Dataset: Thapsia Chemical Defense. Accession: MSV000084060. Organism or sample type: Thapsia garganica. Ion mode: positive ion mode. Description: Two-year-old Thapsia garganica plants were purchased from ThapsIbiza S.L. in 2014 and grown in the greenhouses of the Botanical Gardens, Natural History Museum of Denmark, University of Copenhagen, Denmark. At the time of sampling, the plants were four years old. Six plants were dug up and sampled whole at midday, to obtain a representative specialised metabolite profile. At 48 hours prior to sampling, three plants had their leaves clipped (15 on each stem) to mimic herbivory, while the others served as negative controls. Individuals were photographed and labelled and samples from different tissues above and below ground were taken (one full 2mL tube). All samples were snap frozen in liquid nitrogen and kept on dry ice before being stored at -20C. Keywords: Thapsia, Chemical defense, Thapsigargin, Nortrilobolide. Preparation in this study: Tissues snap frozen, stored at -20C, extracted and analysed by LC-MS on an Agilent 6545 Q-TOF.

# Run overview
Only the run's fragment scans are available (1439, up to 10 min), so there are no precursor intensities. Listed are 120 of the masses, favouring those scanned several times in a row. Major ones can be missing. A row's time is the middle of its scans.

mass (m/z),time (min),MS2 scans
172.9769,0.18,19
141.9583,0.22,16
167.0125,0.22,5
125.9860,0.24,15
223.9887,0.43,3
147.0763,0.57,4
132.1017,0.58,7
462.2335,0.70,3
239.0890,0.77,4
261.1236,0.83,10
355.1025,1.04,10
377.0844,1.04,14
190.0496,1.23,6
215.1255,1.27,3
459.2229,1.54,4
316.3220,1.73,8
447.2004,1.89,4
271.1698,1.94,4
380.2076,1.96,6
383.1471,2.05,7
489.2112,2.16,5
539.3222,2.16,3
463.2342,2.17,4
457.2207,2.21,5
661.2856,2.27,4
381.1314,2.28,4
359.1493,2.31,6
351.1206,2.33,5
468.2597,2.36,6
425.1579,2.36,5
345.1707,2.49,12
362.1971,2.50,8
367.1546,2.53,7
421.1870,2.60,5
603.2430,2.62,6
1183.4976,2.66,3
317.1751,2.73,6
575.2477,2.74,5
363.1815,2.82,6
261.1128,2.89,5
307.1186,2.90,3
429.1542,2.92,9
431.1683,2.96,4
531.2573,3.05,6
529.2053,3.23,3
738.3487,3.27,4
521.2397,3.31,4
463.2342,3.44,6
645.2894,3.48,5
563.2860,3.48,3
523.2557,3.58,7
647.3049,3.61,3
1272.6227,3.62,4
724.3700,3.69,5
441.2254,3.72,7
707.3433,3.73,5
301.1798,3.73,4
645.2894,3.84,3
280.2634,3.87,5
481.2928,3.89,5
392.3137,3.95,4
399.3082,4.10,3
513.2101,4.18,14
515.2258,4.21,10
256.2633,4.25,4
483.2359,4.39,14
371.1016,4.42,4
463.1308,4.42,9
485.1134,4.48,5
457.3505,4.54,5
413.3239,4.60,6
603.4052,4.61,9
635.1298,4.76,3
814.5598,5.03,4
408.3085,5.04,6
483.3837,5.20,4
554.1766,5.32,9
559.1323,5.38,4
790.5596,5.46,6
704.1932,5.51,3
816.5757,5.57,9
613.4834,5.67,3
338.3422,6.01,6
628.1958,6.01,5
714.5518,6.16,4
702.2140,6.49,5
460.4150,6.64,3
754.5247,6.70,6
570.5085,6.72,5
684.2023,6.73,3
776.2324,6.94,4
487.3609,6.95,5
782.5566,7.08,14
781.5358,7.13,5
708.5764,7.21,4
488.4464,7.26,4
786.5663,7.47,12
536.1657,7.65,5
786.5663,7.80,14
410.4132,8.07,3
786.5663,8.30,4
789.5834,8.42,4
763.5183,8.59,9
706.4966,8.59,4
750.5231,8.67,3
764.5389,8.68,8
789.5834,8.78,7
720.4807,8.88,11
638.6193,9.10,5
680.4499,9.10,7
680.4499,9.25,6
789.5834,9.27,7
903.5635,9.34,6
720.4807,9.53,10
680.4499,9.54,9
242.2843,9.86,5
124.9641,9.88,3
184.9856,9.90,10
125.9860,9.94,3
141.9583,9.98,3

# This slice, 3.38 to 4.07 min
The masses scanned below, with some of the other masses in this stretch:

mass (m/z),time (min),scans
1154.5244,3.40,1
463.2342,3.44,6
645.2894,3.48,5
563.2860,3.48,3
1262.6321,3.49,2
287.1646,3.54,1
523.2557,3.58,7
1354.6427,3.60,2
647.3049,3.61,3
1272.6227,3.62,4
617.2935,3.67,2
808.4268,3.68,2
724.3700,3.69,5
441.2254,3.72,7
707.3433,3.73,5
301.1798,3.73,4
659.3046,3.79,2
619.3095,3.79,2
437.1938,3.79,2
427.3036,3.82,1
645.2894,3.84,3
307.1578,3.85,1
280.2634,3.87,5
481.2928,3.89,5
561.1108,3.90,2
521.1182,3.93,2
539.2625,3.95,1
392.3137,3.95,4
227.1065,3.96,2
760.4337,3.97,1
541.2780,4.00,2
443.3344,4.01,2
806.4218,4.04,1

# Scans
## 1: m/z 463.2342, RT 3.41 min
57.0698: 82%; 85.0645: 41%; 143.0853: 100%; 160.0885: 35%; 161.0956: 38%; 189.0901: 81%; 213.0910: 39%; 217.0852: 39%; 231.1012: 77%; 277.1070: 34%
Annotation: Tentative composition C25H35O8+. This scan alone may not settle the call.
Fragment ions:
- m/z 57.0698 C4H9+
- m/z 85.0645 C5H9O+
- m/z 143.0853 C11H11+
- m/z 160.0885 C11H12O+•
- m/z 161.0956 C11H13O+
- m/z 189.0901 C12H13O2+
- m/z 213.0910 C14H13O2+
- m/z 217.0852 C13H13O3+
- m/z 231.1012 C14H15O3+
- m/z 277.1070 C15H17O5+

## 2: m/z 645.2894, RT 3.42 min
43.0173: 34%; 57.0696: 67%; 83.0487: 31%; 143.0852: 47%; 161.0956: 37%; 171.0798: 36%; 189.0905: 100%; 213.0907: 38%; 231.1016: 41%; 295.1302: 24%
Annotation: Fragments with one fitting formula: 143.0852 C11H11+, 57.0696 C4H9+, 43.0173 C2H3O+.

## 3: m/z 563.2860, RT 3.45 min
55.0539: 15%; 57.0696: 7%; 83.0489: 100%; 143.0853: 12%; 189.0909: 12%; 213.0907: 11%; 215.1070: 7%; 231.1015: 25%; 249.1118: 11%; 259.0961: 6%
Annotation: C30H43O10+; most likely C30H42O10 as [M+H]+. No structure assigned. This scan alone may not settle the call.
Fragment ions:
- m/z 55.0539 C4H7+
- m/z 57.0696 C4H9+
- m/z 83.0489 C5H7O+
- m/z 143.0853 C11H11+
- m/z 189.0909 C12H13O2+
- m/z 213.0907 C14H13O2+
- m/z 215.1070 C14H15O2+
- m/z 231.1015 C14H15O3+
- m/z 249.1118 C14H17O4+
- m/z 259.0961 C15H15O4+

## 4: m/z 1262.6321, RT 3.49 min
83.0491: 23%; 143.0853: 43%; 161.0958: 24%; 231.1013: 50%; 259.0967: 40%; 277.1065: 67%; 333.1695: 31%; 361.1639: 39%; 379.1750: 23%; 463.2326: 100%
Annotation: Tentative composition C64H96NO24+. Another ion of the same compound would help confirm this.
Fragment ions:
- m/z 83.0491 C5H7O+
- m/z 143.0853 C11H11+
- m/z 161.0958 C11H13O+
- m/z 231.1013 C14H15O3+
- m/z 259.0967 C15H15O4+
- m/z 277.1065 C15H17O5+
- m/z 333.1695 C19H25O5+
- m/z 361.1639 C20H25O6+
- m/z 379.1750 C20H27O7+
- m/z 463.2326 C25H35O8+

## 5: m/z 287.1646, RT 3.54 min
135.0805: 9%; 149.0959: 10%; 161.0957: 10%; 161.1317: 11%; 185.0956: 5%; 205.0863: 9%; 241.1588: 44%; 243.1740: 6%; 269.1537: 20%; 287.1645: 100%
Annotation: C18H23O3+; most likely C18H22O3 as [M+H]+. No structure assigned.
Possible structures for C18H22O3 [M+H]+ (probability):
- 0.13 CC12CC(c3ccoc3)OC(=O)C1CCC1CCCC=C12
- 0.05 CC1(C)CCCC2(C)C1=CC1C(=O)OC(c3ccco3)C12
- 0.82 not listed
Fragment ions:
- m/z 135.0805 C9H11O+
- m/z 149.0959 C10H13O+
- m/z 161.0957 C11H13O+
- m/z 161.1317 C12H17+
- m/z 185.0956 C13H13O+
- m/z 205.0863 C12H13O3+
- m/z 241.1588 C17H21O+
- m/z 243.1740 C17H23O+
- m/z 269.1537 C18H21O2+
- m/z 287.1645 precursor

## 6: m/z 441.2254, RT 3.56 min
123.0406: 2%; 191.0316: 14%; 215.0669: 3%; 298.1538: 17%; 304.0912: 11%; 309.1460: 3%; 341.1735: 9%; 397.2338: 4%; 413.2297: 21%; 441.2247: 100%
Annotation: Losses from the precursor: CO to 413.2297, CO2 to 397.2338.

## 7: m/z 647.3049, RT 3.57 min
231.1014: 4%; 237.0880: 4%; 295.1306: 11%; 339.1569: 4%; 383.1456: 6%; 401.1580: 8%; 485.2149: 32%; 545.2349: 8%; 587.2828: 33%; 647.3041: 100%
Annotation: C32H48NaO12+; most likely C32H48O12 as [M+Na]+. No structure assigned. Class: Carboxylic acids and derivatives.
Fragment ions:
- m/z 231.1014 C14H15O3+
- m/z 237.0880 C14H14NaO2+
- m/z 383.1456 C20H24NaO6+
- m/z 485.2149 C25H34NaO8+
- m/z 647.3041 precursor

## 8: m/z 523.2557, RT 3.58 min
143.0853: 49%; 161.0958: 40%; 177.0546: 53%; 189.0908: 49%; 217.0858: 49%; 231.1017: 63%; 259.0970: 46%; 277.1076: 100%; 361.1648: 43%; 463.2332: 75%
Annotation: C27H39O10+; most likely C27H38O10 as [M+H]+. No structure assigned. This scan alone may not settle the call.
Fragment ions:
- m/z 143.0853 C11H11+
- m/z 161.0958 C11H13O+
- m/z 177.0546 C10H9O3+
- m/z 189.0908 C12H13O2+
- m/z 217.0858 C13H13O3+
- m/z 231.1017 C14H15O3+
- m/z 259.0970 C15H15O4+
- m/z 277.1076 C15H17O5+
- m/z 361.1648 C20H25O6+
- m/z 463.2332 C25H35O8+

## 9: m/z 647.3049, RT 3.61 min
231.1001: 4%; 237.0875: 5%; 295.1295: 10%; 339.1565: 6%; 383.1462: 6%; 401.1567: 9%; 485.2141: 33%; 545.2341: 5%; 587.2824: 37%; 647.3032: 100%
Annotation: C32H48NaO12+; most likely C32H48O12 as [M+Na]+. No structure assigned. Class: Carboxylic acids and derivatives.
Fragment ions:
- m/z 231.1001 C14H15O3+
- m/z 237.0875 C14H14NaO2+
- m/z 295.1295 C17H20NaO3+
- m/z 383.1462 C20H24NaO6+
- m/z 485.2141 C25H34NaO8+
- m/z 587.2824 C30H44NaO10+
- m/z 647.3032 precursor

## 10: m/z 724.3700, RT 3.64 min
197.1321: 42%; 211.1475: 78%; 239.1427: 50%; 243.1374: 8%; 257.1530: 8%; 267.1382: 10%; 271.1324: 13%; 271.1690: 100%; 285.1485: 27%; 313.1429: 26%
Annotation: Ranked ion formulas (unconfirmed): C40H54NO11+ 0.45.

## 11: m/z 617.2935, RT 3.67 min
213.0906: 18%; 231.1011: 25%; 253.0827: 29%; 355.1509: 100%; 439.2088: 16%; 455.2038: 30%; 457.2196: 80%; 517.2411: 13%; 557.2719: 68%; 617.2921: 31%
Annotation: Tentative composition C31H46NaO11+.
Possible structures for C31H46O11 [M+Na]+ (probability):
- 0.14 COC1C(O)C(C)OC(OC2CC3CCC4C(CCC5(C)C(C6=CC(=O)OC6)CCC45O)C3(O)C(OC(C)=O)C2)C1O
- 0.86 not listed
Fragment ions:
- m/z 213.0906 C14H13O2+
- m/z 231.1011 C14H15O3+
- m/z 253.0827 C14H14NaO3+
- m/z 355.1509 C19H24NaO5+
- m/z 439.2088 C24H32NaO6+
- m/z 455.2038 C24H32NaO7+
- m/z 557.2719 C29H42NaO9+
- m/z 617.2921 precursor

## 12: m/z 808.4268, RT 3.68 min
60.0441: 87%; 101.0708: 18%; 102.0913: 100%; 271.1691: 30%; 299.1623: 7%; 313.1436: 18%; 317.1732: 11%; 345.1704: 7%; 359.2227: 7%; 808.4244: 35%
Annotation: Fragments with one fitting formula: 102.0913 C5H12NO+, 101.0708 C4H9N2O+, 60.0441 C2H6NO+.

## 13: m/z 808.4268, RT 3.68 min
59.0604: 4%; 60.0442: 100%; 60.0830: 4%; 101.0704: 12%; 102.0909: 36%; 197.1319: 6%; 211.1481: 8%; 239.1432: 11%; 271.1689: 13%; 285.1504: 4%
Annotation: Fragments with one fitting formula: 101.0704 C4H9N2O+, 60.0442 C2H6NO+.

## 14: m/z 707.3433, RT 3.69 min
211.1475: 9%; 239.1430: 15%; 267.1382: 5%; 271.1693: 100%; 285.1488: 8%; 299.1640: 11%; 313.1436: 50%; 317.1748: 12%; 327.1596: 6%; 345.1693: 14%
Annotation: Ranked ion formulas (unconfirmed): C28H55N2O18+ 0.08.

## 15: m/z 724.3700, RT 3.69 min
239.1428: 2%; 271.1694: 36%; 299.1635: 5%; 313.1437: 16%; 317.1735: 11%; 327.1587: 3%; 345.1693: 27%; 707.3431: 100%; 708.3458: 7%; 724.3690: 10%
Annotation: Losses from the precursor: NH3 to 707.3431. Ranked ion formulas (unconfirmed): C40H54NO11+ 0.70. If right, neutral C40H50O11, [M+NH4]+. If C40H54NO11+: fragment formulas: 707.3431 C40H51O11+, 345.1693 C20H25O5+, 317.1735 C19H25O4+, 313.1437 C19H21O4+, 299.1635 C19H23O3+, 271.1694 C18H23O2+.

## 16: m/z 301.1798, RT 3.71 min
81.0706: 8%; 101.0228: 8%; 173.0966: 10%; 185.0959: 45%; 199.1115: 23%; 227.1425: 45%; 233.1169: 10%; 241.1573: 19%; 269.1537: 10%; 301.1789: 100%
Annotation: Composition C19H25O3+; not identified further.
Fragment ions:
- m/z 81.0706 C6H9+
- m/z 101.0228 C4H5O3+
- m/z 173.0966 C12H13O+
- m/z 185.0959 C13H13O+
- m/z 199.1115 C14H15O+
- m/z 227.1425 C16H19O+
- m/z 233.1169 C14H17O3+
- m/z 241.1573 C17H21O+
- m/z 269.1537 C18H21O2+
- m/z 301.1789 precursor

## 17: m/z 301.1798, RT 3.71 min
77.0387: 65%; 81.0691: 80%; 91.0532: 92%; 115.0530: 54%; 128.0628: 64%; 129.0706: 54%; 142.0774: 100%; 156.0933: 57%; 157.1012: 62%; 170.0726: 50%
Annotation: Composition C19H25O3+; not identified further.
Possible structures for C19H24O3 [M+H]+ (probability):
- 0.09 Androst-4-ene-3, 6, 17-trione, CC12CCC3C(CC(=O)C4=CC(=O)CCC43C)C1CCC2=O
- 0.07 Prallethrin, C#CCC1=C(C)C(OC(=O)C2C(C=C(C)C)C2(C)C)CC1=O
- 0.03 Cc1cc2c(cc1C(=O)O)C1(C)CCCC(C)(C)C1CC2=O
- 0.81 not listed
Fragment ions:
- m/z 77.0387 C6H5+
- m/z 81.0691 C6H9+
- m/z 91.0532 C7H7+
- m/z 115.0530 C9H7+
- m/z 142.0774 C11H10+•
- m/z 156.0933 C12H12+•
- m/z 157.1012 C12H13+
- m/z 170.0726 C12H10O+•

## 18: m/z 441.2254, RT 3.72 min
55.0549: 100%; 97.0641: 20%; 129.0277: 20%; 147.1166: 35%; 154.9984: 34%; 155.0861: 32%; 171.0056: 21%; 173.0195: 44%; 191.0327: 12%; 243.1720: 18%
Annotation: Fragments with one fitting formula: 147.1166 C11H15+, 55.0549 C4H7+.

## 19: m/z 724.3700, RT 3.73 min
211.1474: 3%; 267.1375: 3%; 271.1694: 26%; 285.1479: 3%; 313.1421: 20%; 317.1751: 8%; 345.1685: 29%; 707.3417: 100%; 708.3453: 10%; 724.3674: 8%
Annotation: Losses from the precursor: NH3 to 707.3417. Ranked ion formulas (unconfirmed): C40H54NO11+ 0.71. If C40H54NO11+: fragments: 707.3417 C40H51O11+, 345.1685 C20H25O5+, 317.1751 C19H25O4+, 313.1421 C19H21O4+, 271.1694 C18H23O2+.

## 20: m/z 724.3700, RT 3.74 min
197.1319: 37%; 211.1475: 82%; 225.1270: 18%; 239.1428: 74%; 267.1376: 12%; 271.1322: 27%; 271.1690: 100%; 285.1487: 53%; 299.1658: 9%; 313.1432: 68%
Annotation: Ranked ion formulas (unconfirmed): C40H54NO11+ 0.36.

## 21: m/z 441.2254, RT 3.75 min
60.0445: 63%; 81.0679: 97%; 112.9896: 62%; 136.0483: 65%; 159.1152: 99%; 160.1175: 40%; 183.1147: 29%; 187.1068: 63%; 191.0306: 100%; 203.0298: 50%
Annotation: Fragments with one fitting formula: 60.0445 C2H6NO+.

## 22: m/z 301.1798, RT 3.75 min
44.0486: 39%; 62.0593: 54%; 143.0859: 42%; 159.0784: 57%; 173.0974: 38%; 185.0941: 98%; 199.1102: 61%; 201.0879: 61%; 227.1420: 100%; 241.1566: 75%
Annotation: Composition C19H25O3+; not identified further.

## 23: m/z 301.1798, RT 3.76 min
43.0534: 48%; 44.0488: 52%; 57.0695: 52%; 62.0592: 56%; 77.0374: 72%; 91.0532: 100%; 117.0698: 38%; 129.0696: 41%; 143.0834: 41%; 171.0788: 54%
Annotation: Composition C19H25O3+; not identified further.
Fragment ions:
- m/z 43.0534 C3H7+
- m/z 57.0695 C4H9+
- m/z 91.0532 C7H7+
- m/z 117.0698 C9H9+
- m/z 129.0696 C10H9+

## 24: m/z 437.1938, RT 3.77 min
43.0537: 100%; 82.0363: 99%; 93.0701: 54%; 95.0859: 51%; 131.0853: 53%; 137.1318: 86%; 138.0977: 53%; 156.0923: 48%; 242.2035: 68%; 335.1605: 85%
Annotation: Tentatively Eplerenone, COC(=O)C1CC2=CC(=O)CCC2(C)C23OC2CC2(C)C(CCC24CCC(=O)O4)C13 (C24H30O6, [M+Na]+).
Possible structures for C24H30O6 [M+Na]+ (probability):
- 0.56 Eplerenone, COC(=O)C1CC2=CC(=O)CCC2(C)C23OC2CC2(C)C(CCC24CCC(=O)O4)C13
- 0.07 CC(=O)OCC(=O)C1(O)C(C)CC2C3CCC4=CC(=O)C=CC4(C)C3C(=O)CC21C
- 0.37 not listed
Fragment ions:
- m/z 43.0537 C3H7+
- m/z 93.0701 C7H9+
- m/z 95.0859 C7H11+
- m/z 131.0853 C10H11+
- m/z 137.1318 C10H17+
- m/z 156.0923 C12H12+•
- m/z 242.2035 C18H26+•
- m/z 335.1605 C20H24NaO3+

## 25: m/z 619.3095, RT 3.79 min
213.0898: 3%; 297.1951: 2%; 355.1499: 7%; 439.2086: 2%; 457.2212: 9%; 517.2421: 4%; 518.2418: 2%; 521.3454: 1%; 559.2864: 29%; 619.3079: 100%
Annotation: Tentative composition C31H48NaO11+.
Possible structures for C31H48O11 [M+Na]+ (probability):
- 0.49 CCOC1CC2CC(C3(C)C(C)CC(OC(C)=O)C4(COC(C)=O)C3CC(O)C(OC(=O)C(C)CC)C43CO3)OC2O1
- 0.51 not listed
Fragment ions:
- m/z 213.0898 C14H13O2+
- m/z 355.1499 C19H24NaO5+
- m/z 439.2086 C24H32NaO6+
- m/z 457.2212 C24H34NaO7+
- m/z 559.2864 C29H44NaO9+
- m/z 619.3079 precursor

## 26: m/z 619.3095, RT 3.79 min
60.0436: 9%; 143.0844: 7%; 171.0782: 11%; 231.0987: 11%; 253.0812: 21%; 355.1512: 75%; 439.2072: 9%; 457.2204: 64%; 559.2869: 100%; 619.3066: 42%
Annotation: Tentative composition C31H48NaO11+.
Possible structures for C31H48O11 [M+Na]+ (probability):
- 0.22 CCOC1CC2CC(C3(C)C(C)CC(OC(C)=O)C4(COC(C)=O)C3CC(O)C(OC(=O)C(C)CC)C43CO3)OC2O1
- 0.78 not listed
Fragment ions:
- m/z 143.0844 C11H11+
- m/z 171.0782 C10H12NaO+
- m/z 231.0987 C12H16NaO3+
- m/z 355.1512 C19H24NaO5+
- m/z 439.2072 C24H32NaO6+
- m/z 457.2204 C24H34NaO7+
- m/z 559.2869 C29H44NaO9+
- m/z 619.3066 precursor

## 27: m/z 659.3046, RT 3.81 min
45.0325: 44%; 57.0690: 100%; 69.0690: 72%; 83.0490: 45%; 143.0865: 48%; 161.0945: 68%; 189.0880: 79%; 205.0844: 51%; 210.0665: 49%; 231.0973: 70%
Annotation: C33H48NaO12+; most likely C33H48O12 as [M+Na]+. No structure assigned. This scan alone may not settle the call.
Possible structures for C33H48O12 [M+Na]+ (probability):
- 0.08 CC=C(C)C(=O)OC1C(C)=C2C(C1OC(=O)CCCCCC)C(C)(OC(C)=O)CC(OC(=O)CCC)C1(O)C2OC(=O)C1(C)O (in silico)
- 0.06 CC=C(C)C(=O)OC1C(C)=C2C(C1OC(=O)CCCCCCC)C(C)(OC(C)=O)CC(OC(=O)CC)C1(O)C2OC(=O)C1(C)O
- 0.04 CC=C(C)C(=O)OC1C(C)=C2C(C1OC(=O)CCCCC)C(C)(OC(C)=O)CC(OC(=O)CCC)C1(O)C2OC2OCOC21C
- 0.82 not listed
Fragment ions:
- m/z 45.0325 C2H5O+
- m/z 57.0690 C4H9+
- m/z 69.0690 C5H9+
- m/z 83.0490 C5H7O+
- m/z 189.0880 C10H14NaO2+
- m/z 205.0844 C12H13O3+
- m/z 210.0665 C14H10O2+•
- m/z 231.0973 C12H16NaO3+

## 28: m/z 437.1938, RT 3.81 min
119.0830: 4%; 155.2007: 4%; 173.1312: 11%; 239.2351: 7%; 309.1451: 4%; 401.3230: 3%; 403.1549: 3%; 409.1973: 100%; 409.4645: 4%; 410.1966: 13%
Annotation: Tentatively Eplerenone, COC(=O)C1CC2=CC(=O)CCC2(C)C23OC2CC2(C)C(CCC24CCC(=O)O4)C13 (C24H30O6, [M+Na]+). This scan alone may not settle the call.
Possible structures for C24H30O6 [M+Na]+ (probability):
- 0.52 Eplerenone, COC(=O)C1CC2=CC(=O)CCC2(C)C23OC2CC2(C)C(CCC24CCC(=O)O4)C13
- 0.05 CC(=O)OCC(=O)C1(O)C(C)CC2C3CCC4=CC(=O)C=CC4(C)C3C(=O)CC21C
- 0.43 not listed
Fragment ions:
- m/z 173.1312 C13H17+
- m/z 309.1451 C18H22NaO3+
- m/z 409.1973 C23H30NaO5+

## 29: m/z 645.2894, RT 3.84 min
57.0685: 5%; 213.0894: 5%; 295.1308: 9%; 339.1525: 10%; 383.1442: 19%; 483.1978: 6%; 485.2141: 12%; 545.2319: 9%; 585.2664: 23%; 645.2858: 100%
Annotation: Tentative composition C32H46NaO12+. This scan alone may not settle the call.
Possible structures for C32H46O12 [M+Na]+ (probability):
- 0.23 thapsigargicin, CC=C(C)C(=O)OC1C(C)=C2C(C1OC(=O)CCCCC)C(C)(OC(C)=O)CC(OC(=O)CCC)C1(O)C2OC(=O)C1(C)O
- 0.04 CC=C(C)C(=O)OC1C(C)=C2C(C1OC(=O)CCCCCCC)C(C)(OC(C)=O)CC(OC(C)=O)C1(O)C2OC(=O)C1(C)O
- 0.03 CC=C(C)C(=O)OC1C(C)=C2C(C1OC(=O)CCCC)C(C)(OC(C)=O)CC(OC(=O)C(C)CC)C1(O)C2OC(=O)C1(C)O
- 0.70 not listed
Fragment ions:
- m/z 213.0894 C14H13O2+
- m/z 383.1442 C20H24NaO6+
- m/z 483.1978 C25H32NaO8+
- m/z 545.2319 C27H38NaO10+
- m/z 585.2664 C30H42NaO10+
- m/z 645.2858 precursor

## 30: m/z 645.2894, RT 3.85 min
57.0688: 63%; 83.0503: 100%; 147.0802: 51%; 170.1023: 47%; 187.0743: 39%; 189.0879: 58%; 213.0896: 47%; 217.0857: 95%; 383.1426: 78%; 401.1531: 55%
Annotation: Tentative composition C32H46NaO12+.
Possible structures for C32H46O12 [M+Na]+ (probability):
- 0.22 thapsigargicin, CC=C(C)C(=O)OC1C(C)=C2C(C1OC(=O)CCCCC)C(C)(OC(C)=O)CC(OC(=O)CCC)C1(O)C2OC(=O)C1(C)O
- 0.06 Thapsitranstagin, CC=C(C)C(=O)OC1C(C)=C2C(C1OC(=O)CC(C)C)C(C)(OC(C)=O)CC(OC(=O)C(C)CC)C1(O)C2OC(=O)C1(C)O
- 0.72 not listed
Fragment ions:
- m/z 57.0688 C4H9+
- m/z 147.0802 C10H11O+
- m/z 187.0743 C12H11O2+
- m/z 189.0879 C10H14NaO2+
- m/z 213.0896 C14H13O2+
- m/z 217.0857 C13H13O3+

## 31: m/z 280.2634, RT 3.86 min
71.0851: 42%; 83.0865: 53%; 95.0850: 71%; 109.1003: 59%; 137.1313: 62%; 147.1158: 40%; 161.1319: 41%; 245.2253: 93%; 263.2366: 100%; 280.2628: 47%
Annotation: Tentatively the lipid FA 18:2 amide (C18H33NO, [M+H]+).
Fragment ions:
- m/z 71.0851 C5H11+
- m/z 95.0850 C7H11+
- m/z 109.1003 C8H13+
- m/z 137.1313 C10H17+
- m/z 147.1158 C11H15+
- m/z 245.2253 C18H29+
- m/z 263.2366 C18H31O+
- m/z 280.2628 precursor

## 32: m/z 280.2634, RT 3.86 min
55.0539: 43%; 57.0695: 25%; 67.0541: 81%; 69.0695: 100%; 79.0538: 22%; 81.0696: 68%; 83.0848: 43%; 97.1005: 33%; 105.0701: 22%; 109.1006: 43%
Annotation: Tentatively the lipid FA 18:2 amide (C18H33NO, [M+H]+).
Fragment ions:
- m/z 55.0539 C4H7+
- m/z 57.0695 C4H9+
- m/z 67.0541 C5H7+
- m/z 69.0695 C5H9+
- m/z 79.0538 C6H7+
- m/z 81.0696 C6H9+
- m/z 83.0848 C6H11+
- m/z 97.1005 C7H13+
- m/z 105.0701 C8H9+
- m/z 109.1006 C8H13+

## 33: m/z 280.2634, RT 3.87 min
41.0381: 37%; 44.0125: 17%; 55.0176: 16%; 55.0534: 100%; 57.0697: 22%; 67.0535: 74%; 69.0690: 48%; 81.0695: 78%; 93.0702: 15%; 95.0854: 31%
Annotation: Composition C18H34NO+; not identified further.
Fragment ions:
- m/z 41.0381 C3H5+
- m/z 44.0125 CH2NO+
- m/z 55.0176 C3H3O+
- m/z 55.0534 C4H7+
- m/z 57.0697 C4H9+
- m/z 67.0535 C5H7+
- m/z 69.0690 C5H9+
- m/z 81.0695 C6H9+
- m/z 93.0702 C7H9+
- m/z 95.0854 C7H11+

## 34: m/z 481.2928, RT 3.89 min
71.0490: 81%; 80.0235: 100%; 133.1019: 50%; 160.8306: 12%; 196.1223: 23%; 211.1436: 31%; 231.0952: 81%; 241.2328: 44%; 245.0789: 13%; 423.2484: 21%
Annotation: Fragments with one fitting formula: 80.0235 C3H2N3+.

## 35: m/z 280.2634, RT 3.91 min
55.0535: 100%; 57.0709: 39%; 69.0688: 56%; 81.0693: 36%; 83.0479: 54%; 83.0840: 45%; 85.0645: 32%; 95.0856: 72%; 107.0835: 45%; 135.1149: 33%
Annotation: Tentatively the lipid FA 18:2 amide (C18H33NO, [M+H]+).
Fragment ions:
- m/z 55.0535 C4H7+
- m/z 69.0688 C5H9+
- m/z 81.0693 C6H9+
- m/z 85.0645 C5H9O+
- m/z 95.0856 C7H11+

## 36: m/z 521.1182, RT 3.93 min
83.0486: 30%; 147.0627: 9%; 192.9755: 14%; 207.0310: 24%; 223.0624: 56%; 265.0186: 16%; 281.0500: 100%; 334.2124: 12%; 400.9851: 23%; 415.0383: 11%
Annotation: Reads as siloxane background ion. This scan alone may not settle the call.

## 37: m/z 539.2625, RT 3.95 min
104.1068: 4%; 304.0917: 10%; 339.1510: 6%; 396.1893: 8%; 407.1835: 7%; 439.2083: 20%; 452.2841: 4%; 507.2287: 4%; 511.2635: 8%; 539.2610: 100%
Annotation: Fragments with one fitting formula: 104.1068 C5H14NO+.

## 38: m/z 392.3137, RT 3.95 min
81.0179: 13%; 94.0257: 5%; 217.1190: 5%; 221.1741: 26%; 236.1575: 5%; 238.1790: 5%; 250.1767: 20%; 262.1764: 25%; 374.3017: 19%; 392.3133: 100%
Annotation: Losses from the precursor: H2O to 374.3017. Ranked ion formulas (unconfirmed): C22H43NNaO3+ 0.16.

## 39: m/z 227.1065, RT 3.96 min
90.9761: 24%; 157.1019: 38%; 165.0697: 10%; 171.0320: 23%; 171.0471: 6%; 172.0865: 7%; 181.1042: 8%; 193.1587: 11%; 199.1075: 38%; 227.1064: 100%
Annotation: Composition C15H15O2+; not identified further. This scan alone may not settle the call.

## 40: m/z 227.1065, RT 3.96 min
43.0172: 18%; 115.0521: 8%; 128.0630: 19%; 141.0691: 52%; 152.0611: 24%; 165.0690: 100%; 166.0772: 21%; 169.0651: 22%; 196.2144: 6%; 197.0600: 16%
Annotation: Composition C15H15O2+; not identified further.
Fragment ions:
- m/z 43.0172 C2H3O+
- m/z 141.0691 C11H9+
- m/z 152.0611 C12H8+•
- m/z 165.0690 C13H9+
- m/z 166.0772 C13H10+•
- m/z 169.0651 C12H9O+
- m/z 197.0600 C13H9O2+

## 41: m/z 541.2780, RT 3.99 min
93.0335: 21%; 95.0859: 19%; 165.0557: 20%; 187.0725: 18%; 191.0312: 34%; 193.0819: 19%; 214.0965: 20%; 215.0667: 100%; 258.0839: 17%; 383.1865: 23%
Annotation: Fragments with one fitting formula: 95.0859 C7H11+, 93.0335 C6H5O+.

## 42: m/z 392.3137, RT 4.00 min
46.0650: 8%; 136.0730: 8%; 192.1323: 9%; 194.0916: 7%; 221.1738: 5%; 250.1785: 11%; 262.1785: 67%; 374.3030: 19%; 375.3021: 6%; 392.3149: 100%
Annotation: Losses from the precursor: H2O to 374.3030. Ranked ion formulas (unconfirmed): C24H42NO3+ 0.79. If right, neutral C24H41NO3, [M+H]+. If C24H42NO3+: fragment formulas: 374.3030 C24H40NO2+, 262.1785 C16H24NO2+, 250.1785 C15H24NO2+, 46.0650 C2H8N+.

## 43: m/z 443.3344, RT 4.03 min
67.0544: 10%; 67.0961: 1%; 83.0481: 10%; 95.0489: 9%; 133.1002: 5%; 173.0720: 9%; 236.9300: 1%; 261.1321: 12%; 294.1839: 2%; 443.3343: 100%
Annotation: C23H48NaO6+; most likely C23H48O6 as [M+Na]+. No structure assigned. Class: Organooxygen compounds. Another ion of the same compound would help confirm this.
Fragment ions:
- m/z 67.0544 C5H7+
- m/z 83.0481 C5H7O+
- m/z 95.0489 C6H7O+
- m/z 133.1002 C10H13+
- m/z 443.3343 precursor

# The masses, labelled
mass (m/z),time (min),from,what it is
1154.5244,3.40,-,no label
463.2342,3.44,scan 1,tentatively C25H35O8+
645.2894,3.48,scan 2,no label
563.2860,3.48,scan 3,probably C30H42O10 [M+H]+
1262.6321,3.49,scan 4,tentatively C64H96NO24+
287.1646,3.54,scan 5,probably C18H22O3 [M+H]+
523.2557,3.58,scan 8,probably C27H38O10 [M+H]+
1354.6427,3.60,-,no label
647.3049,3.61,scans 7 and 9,probably C32H48O12 [M+Na]+
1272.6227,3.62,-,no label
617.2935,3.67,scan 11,tentatively C31H46NaO11+
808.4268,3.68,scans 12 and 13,no label
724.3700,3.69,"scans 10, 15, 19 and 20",no label
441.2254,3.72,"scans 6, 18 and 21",no label
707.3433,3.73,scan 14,no label
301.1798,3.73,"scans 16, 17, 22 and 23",C19H25O3+
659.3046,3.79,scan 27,probably C33H48O12 [M+Na]+
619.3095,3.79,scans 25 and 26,tentatively C31H48NaO11+
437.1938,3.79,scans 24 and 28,"tentatively Eplerenone, C24H30O6 [M+Na]+"
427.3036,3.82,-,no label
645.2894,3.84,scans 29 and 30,tentatively C32H46NaO12+
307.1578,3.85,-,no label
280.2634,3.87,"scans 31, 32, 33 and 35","tentatively FA 18:2 amide, C18H33NO [M+H]+, usually a lab contaminant"
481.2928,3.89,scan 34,no label
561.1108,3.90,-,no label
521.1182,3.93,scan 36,probably a siloxane background ion
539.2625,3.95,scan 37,no label
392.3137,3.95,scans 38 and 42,no label
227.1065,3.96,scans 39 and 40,probably C15H15O2+
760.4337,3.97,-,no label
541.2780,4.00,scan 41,no label
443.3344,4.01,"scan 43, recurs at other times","probably C23H48O6 [M+Na]+ (perhaps background, or a peak's tail)"
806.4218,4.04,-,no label